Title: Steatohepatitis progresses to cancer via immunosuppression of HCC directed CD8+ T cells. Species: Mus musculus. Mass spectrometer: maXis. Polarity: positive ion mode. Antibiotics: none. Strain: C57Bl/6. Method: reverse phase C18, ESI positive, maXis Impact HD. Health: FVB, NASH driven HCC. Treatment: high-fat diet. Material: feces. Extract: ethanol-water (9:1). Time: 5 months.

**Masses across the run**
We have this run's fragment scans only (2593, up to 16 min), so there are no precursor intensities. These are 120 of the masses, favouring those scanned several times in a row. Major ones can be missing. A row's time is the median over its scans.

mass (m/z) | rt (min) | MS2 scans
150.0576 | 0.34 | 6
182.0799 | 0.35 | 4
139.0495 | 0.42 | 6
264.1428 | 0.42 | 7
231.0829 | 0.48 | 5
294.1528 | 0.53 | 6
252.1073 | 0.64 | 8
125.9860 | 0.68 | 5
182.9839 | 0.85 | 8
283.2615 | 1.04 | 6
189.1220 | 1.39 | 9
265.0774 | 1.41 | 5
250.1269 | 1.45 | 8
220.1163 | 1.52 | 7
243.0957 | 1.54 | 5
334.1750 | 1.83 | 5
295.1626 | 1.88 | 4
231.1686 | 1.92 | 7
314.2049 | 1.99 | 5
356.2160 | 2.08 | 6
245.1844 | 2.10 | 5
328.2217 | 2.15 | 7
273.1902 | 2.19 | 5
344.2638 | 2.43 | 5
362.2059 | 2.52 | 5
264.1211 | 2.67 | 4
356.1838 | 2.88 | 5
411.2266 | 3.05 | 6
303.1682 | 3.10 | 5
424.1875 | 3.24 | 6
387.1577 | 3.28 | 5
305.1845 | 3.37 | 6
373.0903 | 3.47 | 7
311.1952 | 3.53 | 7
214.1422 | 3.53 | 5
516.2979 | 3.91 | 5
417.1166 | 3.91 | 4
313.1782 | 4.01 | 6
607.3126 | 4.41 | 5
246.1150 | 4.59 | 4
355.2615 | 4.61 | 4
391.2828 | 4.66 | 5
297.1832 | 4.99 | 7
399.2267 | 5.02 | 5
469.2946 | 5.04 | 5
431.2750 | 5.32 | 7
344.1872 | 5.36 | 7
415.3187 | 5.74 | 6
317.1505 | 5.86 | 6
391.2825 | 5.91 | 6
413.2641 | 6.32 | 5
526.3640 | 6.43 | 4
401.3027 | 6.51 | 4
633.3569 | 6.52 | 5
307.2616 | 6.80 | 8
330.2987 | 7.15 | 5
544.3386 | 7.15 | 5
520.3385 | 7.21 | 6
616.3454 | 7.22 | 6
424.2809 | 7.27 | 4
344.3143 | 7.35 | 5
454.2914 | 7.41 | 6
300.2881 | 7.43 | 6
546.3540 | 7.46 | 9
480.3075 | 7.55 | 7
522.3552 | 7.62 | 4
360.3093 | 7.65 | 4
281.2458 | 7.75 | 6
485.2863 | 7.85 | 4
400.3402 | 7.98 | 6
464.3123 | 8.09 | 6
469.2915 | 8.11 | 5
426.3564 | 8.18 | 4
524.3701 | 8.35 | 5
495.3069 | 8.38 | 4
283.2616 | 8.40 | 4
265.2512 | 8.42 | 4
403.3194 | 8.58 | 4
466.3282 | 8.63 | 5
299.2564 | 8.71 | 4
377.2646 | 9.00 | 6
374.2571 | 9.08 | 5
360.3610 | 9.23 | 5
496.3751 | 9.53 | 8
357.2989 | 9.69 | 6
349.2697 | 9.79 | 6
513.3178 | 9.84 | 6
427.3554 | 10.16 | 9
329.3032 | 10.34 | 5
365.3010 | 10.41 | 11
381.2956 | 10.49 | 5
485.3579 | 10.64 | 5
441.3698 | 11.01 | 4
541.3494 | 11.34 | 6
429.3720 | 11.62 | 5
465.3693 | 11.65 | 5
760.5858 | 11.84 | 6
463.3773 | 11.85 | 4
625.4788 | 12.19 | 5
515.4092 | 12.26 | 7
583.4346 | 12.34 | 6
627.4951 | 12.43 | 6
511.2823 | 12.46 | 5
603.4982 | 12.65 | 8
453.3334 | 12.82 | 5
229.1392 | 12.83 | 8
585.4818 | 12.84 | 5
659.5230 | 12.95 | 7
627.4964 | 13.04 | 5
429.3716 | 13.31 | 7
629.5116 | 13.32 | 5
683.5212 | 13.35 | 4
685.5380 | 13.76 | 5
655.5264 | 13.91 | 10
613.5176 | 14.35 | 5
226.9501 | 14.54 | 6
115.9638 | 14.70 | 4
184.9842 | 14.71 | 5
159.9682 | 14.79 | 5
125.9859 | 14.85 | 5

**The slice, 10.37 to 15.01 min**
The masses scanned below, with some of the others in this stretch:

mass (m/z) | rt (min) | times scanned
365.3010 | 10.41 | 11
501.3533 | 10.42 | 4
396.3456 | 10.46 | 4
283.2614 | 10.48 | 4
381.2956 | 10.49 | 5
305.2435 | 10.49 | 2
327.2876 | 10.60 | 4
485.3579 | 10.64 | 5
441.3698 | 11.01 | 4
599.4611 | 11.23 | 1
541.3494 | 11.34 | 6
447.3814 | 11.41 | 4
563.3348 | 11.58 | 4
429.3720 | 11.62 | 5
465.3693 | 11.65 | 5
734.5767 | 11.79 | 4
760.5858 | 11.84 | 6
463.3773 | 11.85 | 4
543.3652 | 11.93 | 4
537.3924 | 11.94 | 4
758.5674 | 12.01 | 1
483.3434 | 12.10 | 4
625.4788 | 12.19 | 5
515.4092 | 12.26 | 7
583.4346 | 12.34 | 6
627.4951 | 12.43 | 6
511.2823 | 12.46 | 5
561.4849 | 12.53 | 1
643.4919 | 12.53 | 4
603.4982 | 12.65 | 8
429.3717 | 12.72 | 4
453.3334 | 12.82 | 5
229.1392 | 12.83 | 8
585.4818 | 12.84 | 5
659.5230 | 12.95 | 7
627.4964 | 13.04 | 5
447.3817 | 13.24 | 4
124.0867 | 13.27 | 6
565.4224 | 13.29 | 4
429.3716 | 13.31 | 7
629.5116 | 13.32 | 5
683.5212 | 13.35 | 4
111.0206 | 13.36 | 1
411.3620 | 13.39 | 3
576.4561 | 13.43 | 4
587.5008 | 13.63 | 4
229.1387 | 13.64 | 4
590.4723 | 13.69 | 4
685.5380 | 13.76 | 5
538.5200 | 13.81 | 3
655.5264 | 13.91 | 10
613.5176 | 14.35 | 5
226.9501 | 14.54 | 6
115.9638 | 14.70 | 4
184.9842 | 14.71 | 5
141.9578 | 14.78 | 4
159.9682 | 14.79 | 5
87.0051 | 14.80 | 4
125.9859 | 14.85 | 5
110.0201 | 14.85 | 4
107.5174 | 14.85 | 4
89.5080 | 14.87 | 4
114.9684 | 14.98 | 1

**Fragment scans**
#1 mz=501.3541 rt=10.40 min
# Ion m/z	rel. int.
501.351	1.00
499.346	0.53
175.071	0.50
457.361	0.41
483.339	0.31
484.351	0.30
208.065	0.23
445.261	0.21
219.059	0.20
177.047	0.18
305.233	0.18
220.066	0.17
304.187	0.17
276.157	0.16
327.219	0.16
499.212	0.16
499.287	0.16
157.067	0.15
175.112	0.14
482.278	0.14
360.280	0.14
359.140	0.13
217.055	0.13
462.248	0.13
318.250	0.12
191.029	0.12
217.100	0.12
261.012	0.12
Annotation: Tentative composition C31H49O5+. A better scan would help confirm this.

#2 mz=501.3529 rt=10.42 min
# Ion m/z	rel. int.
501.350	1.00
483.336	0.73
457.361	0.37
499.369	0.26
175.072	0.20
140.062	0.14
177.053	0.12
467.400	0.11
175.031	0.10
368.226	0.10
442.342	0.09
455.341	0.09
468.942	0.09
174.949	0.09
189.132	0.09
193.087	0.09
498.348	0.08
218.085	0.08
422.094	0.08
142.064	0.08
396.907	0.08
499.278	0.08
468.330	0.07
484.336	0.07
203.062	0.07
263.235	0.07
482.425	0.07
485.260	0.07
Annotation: Tentative composition C31H49O5+. A better scan would help confirm this.

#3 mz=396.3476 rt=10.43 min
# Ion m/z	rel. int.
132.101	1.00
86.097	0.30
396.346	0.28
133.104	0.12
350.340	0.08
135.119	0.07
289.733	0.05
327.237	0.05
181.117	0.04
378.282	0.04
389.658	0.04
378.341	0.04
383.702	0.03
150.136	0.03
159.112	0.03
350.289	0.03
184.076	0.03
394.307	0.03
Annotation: Ion C24H46NO3+, likely [M+H]+ of C24H45NO3; structure open. A better scan would help confirm this. Confidence 0.92.
Peak formulas, by exact mass:
- 396.346 precursor
- 350.340 C23H44NO+ (CH2O2 lost)
- 132.101 C6H14NO2+
- 86.097 C5H12N+

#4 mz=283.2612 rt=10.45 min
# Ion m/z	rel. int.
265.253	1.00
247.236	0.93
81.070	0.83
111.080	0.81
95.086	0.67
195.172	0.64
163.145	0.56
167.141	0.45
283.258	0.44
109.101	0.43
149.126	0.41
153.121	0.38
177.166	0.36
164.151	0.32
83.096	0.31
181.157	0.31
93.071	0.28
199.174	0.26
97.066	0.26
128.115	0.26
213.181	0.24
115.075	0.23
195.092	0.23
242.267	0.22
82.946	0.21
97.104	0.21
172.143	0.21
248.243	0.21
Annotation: The ion is C18H35O2+.

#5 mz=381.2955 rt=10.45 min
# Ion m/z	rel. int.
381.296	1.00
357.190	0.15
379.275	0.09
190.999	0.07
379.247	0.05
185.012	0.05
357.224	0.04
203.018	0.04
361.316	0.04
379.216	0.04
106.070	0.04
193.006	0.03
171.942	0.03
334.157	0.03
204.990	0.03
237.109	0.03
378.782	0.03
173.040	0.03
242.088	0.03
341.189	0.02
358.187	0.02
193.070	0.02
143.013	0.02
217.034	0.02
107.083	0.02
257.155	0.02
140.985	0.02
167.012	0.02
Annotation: Tentative composition C21H42NaO4+. A better scan would help confirm this.

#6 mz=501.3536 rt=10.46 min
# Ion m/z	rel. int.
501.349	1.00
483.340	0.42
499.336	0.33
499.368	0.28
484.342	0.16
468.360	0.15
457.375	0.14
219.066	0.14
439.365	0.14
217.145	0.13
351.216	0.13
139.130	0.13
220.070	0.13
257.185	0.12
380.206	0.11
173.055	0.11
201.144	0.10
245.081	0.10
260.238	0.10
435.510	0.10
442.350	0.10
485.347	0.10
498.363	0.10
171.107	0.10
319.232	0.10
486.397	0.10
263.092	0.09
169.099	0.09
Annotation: Tentative composition C31H49O5+. A better scan would help confirm this.

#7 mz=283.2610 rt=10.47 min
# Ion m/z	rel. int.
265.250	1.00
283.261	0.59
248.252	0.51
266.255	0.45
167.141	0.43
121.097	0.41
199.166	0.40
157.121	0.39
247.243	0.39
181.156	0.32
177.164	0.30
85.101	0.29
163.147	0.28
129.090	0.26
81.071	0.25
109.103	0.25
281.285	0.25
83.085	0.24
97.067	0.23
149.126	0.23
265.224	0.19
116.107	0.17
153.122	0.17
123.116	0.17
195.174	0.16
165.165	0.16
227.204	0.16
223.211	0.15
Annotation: Tentative composition C18H35O2+.

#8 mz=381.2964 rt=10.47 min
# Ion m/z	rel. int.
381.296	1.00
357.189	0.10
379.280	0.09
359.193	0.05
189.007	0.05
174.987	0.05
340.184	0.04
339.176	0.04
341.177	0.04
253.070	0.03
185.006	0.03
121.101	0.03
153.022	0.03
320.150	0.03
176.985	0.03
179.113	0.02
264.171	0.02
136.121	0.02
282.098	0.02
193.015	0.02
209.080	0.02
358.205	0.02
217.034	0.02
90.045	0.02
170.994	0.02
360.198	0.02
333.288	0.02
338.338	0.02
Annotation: Tentative composition C21H42NaO4+. A better scan would help confirm this.

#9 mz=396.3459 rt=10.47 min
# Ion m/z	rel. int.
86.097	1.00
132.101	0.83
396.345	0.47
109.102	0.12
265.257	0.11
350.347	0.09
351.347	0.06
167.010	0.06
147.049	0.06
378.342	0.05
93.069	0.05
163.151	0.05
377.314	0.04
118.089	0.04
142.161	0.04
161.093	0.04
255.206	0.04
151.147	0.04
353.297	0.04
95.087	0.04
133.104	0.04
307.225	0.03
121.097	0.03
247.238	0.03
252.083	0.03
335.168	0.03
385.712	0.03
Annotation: Ion C24H46NO3+, likely [M+H]+ of C24H45NO3; structure open. Confidence 0.95. Likely class: Carboxylic acids and derivatives.
Peak formulas, by exact mass:
- 396.345 precursor
- 151.147 C11H19+
- 132.101 C6H14NO2+
- 109.102 C8H13+
- 93.069 C7H9+
- 86.097 C5H12N+

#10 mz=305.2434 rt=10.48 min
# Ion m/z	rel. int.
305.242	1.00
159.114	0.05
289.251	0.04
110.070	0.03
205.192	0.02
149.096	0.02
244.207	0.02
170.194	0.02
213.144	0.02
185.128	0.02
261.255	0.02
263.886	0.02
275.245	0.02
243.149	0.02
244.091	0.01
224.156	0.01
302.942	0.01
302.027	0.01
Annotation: The ion is C18H34NaO2+. Another ion of the same compound would help confirm this.

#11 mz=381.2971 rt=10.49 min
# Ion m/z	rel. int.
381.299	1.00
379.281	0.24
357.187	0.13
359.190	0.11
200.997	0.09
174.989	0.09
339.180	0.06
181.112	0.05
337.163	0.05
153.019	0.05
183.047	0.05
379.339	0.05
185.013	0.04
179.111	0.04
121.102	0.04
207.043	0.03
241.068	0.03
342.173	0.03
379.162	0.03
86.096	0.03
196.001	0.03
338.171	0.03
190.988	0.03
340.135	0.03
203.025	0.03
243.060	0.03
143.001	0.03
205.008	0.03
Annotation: Small ions: 121.102 C9H13+, 86.096 C5H12N+.

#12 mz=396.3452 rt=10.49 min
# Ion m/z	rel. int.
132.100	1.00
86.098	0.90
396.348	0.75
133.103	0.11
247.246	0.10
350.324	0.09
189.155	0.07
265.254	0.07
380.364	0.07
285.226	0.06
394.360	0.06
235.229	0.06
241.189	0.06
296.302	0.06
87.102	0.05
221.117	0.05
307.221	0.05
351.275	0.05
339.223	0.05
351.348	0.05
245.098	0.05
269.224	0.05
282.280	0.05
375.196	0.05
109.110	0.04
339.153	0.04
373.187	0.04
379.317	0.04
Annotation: The ion is C24H46NO3+. A better scan would help confirm this.

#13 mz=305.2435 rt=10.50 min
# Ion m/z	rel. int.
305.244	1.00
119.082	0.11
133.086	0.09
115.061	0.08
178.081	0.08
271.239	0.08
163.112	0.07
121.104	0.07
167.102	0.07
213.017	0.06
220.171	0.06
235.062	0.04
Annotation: The ion is C18H34NaO2+. Another ion of the same compound would help confirm this.

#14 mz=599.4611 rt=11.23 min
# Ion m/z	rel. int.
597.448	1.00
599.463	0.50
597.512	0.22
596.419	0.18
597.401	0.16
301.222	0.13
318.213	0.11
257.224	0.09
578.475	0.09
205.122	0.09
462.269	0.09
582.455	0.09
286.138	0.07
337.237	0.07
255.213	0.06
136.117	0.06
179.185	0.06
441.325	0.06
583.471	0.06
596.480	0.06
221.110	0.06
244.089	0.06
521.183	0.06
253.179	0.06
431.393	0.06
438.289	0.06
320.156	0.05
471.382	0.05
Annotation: Tentative composition C38H61O5+. What was isolated is the M+2 isotope of that ion. Confidence 0.51.

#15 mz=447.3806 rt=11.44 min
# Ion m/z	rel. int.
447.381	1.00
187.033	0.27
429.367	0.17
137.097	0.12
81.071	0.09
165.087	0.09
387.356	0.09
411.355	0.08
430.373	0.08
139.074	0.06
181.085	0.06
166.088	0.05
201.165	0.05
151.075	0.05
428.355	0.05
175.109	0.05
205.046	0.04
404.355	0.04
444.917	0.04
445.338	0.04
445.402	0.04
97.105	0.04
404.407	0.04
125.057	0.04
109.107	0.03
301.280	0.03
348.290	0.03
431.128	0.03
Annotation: Tentative composition C29H51O3+.

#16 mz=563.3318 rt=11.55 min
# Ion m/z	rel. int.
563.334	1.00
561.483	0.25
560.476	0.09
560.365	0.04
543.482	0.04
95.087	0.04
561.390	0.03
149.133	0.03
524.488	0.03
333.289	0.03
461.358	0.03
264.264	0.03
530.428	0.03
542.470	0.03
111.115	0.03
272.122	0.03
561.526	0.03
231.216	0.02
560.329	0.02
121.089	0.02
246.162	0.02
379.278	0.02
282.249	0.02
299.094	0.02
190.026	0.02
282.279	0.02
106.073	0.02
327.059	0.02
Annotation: Small ions: 149.133 C11H17+, 111.115 C8H15+.

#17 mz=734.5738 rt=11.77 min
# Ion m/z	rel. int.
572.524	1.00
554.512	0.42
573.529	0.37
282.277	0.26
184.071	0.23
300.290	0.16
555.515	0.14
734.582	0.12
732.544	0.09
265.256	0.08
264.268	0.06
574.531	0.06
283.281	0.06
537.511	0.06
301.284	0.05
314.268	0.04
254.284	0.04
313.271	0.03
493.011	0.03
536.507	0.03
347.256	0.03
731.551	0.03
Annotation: Ion C40H80NO10+, likely [M+H]+ of C40H79NO10; structure open. Confidence 0.96. Likely class: Sphingolipids.
Peak formulas, by exact mass:
- 572.524 C34H70NO5+
- 554.512 C34H68NO4+
- 314.268 C18H36NO3+
- 301.284 C22H37+
- 300.290 C18H38NO2+
- 282.277 C18H36NO+
- 264.268 C18H34N+

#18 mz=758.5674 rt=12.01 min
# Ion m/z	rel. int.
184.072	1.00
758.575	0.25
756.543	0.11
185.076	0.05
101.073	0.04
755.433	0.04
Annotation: PC 34:2, C42H80NO8P, [M+H]+; phosphatidylcholine by its class-specific fragments.
Peak formulas, by exact mass:
- 184.072 C5H15NO4P+

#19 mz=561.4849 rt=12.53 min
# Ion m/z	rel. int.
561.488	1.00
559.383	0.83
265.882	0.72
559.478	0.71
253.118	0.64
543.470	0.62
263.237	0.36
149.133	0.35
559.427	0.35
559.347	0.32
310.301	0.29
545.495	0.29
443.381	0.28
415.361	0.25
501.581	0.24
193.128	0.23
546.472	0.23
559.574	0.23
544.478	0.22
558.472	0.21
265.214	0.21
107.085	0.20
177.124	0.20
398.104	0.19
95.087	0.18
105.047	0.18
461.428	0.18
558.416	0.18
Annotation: Tentative composition C36H65O4+. A better scan would help confirm this.

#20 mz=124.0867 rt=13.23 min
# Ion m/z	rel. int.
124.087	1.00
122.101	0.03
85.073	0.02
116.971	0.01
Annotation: The ion is C6H10N3+. A better scan would help confirm this.

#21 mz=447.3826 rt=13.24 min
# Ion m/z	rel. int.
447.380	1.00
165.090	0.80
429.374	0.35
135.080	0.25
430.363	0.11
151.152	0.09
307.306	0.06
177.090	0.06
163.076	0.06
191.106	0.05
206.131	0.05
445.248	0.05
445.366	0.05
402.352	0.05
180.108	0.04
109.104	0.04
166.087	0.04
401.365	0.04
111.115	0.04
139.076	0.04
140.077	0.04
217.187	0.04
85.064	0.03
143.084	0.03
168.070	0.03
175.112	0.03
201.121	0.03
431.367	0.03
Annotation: Tentative composition C29H51O3+. Confidence 0.86.
Peak formulas, by exact mass:
- 447.380 precursor
- 429.374 C29H49O2+ (H2O lost)
- 191.106 C12H15O2+
- 177.090 C11H13O2+
- 175.112 C12H15O+
- 165.090 C10H13O2+
- 163.076 C10H11O2+
- 143.084 C11H11+
- 139.076 C8H11O2+
- 135.080 C9H11O+
- 111.115 C8H15+
- 85.064 C5H9O+

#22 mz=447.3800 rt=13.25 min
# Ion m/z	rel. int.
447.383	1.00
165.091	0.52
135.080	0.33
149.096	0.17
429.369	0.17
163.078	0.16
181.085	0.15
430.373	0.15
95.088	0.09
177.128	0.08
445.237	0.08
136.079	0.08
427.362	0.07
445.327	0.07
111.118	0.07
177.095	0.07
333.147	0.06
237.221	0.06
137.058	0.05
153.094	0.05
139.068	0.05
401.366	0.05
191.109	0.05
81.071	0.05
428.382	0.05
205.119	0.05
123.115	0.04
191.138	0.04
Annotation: Tentative composition C29H51O3+. A better scan would help confirm this. Confidence 0.84.
Peak formulas, by exact mass:
- 447.383 precursor
- 429.369 C29H49O2+ (H2O lost)
- 237.221 C16H29O+
- 205.119 C13H17O2+
- 181.085 C10H13O3+
- 165.091 C10H13O2+
- 149.096 C10H13O+
- 137.058 C8H9O2+
- 135.080 C9H11O+
- 123.115 C9H15+
- 81.071 C6H9+
Possible structures for C29H50O3 [M+H]+ (probability):
- Tocopherylquinone, CC1=C(C)C(=O)C(CCC(C)(O)CCCC(C)CCCC(C)CCCC(C)C)=C(C)C1=O: 34%
- 13-hydroxy-alpha-tocopherol, Cc1c(C)c2c(c(C)c1O)CCC(C)(CCCC(C)CCCC(C)CCCC(C)CO)O2: 3%
- other: 63%

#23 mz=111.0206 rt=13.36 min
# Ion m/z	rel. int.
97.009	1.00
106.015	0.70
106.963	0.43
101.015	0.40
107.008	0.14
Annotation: Tentative composition C2H8O3P+. Much of the strong signal is not assigned to this ion.

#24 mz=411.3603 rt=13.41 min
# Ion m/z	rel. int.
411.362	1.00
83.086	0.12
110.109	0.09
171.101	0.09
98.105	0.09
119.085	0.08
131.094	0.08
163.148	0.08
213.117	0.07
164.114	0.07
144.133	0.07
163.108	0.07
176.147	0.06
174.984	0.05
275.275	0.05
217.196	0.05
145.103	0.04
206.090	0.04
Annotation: Tentative composition C29H47O+. A better scan would help confirm this.

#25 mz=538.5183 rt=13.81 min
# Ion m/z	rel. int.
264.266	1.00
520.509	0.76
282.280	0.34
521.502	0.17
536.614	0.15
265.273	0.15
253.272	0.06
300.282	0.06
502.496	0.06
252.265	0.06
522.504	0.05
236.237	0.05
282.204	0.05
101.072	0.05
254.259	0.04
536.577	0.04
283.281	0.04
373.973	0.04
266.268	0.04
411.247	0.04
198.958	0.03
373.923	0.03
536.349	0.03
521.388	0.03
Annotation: Cer 18:1;O2/16:0, C34H67NO3, [M+H]+; ceramide by its class-specific fragments.
Peak formulas, by exact mass:
- 520.509 C34H66NO2+ (H2O lost)
- 502.496 C34H64NO+ (2 H2O lost)
- 282.280 C18H36NO+
- 264.266 C18H34N+
- 252.265 C17H34N+
- 236.237 C16H30N+

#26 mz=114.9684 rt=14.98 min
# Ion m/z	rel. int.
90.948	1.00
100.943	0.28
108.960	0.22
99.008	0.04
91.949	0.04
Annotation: Reads as inorganic or metal-containing ion. Confidence 0.80.

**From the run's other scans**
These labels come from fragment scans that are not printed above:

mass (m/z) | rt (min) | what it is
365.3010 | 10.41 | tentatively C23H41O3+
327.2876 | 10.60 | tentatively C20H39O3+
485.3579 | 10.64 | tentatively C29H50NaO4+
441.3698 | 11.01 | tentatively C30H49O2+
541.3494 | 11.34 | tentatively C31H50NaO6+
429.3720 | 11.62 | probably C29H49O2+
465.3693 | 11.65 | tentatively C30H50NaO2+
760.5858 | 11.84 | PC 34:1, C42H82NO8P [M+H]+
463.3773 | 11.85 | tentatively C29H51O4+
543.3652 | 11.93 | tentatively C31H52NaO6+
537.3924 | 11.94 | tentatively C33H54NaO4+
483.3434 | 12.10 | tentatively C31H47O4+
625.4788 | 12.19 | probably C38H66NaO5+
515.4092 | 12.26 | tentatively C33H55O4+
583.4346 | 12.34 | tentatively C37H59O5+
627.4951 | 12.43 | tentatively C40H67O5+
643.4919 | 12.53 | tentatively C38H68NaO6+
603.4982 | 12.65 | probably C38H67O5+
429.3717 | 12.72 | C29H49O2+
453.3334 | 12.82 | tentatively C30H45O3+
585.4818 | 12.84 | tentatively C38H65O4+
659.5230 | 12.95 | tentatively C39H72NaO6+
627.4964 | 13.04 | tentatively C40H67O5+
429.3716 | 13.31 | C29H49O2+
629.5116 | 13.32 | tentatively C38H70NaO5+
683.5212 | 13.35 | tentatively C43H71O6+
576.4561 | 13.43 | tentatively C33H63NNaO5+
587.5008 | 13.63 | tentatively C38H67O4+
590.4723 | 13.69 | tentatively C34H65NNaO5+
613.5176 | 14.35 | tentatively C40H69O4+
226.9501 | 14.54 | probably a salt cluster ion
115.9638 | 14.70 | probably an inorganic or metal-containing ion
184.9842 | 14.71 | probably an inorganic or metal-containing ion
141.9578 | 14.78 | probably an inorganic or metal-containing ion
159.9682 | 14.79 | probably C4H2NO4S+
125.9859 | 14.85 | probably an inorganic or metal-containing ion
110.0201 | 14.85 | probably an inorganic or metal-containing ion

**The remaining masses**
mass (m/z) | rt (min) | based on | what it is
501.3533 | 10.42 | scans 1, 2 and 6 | tentatively C31H49O5+
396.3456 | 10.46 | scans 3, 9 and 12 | probably C24H45NO3 [M+H]+
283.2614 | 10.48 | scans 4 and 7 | probably C18H35O2+
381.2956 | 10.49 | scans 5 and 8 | tentatively C21H42NaO4+
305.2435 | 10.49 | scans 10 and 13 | probably C18H34NaO2+
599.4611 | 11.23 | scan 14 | perhaps an isotope peak of C38H61O5+
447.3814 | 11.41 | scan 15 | tentatively C29H51O3+
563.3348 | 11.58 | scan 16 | unassigned
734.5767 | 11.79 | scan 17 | probably C40H79NO10 [M+H]+
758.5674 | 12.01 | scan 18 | PC 34:2, C42H80NO8P [M+H]+
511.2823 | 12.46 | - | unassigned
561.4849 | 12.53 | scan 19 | tentatively C36H65O4+
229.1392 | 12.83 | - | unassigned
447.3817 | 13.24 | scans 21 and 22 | tentatively C29H51O3+
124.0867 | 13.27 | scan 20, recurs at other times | probably C6H10N3+ (perhaps background, or a peak's tail)
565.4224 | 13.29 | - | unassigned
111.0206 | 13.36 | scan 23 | tentatively C2H8O3P+ (the spectrum may be mixed)
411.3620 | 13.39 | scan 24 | tentatively C29H47O+
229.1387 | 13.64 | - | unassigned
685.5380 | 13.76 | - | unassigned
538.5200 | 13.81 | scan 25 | Cer 18:1;O2/16:0, C34H67NO3 [M+H]+
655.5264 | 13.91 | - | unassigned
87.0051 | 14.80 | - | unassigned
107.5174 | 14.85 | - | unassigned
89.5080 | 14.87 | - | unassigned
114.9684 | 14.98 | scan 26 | probably an inorganic or metal-containing ion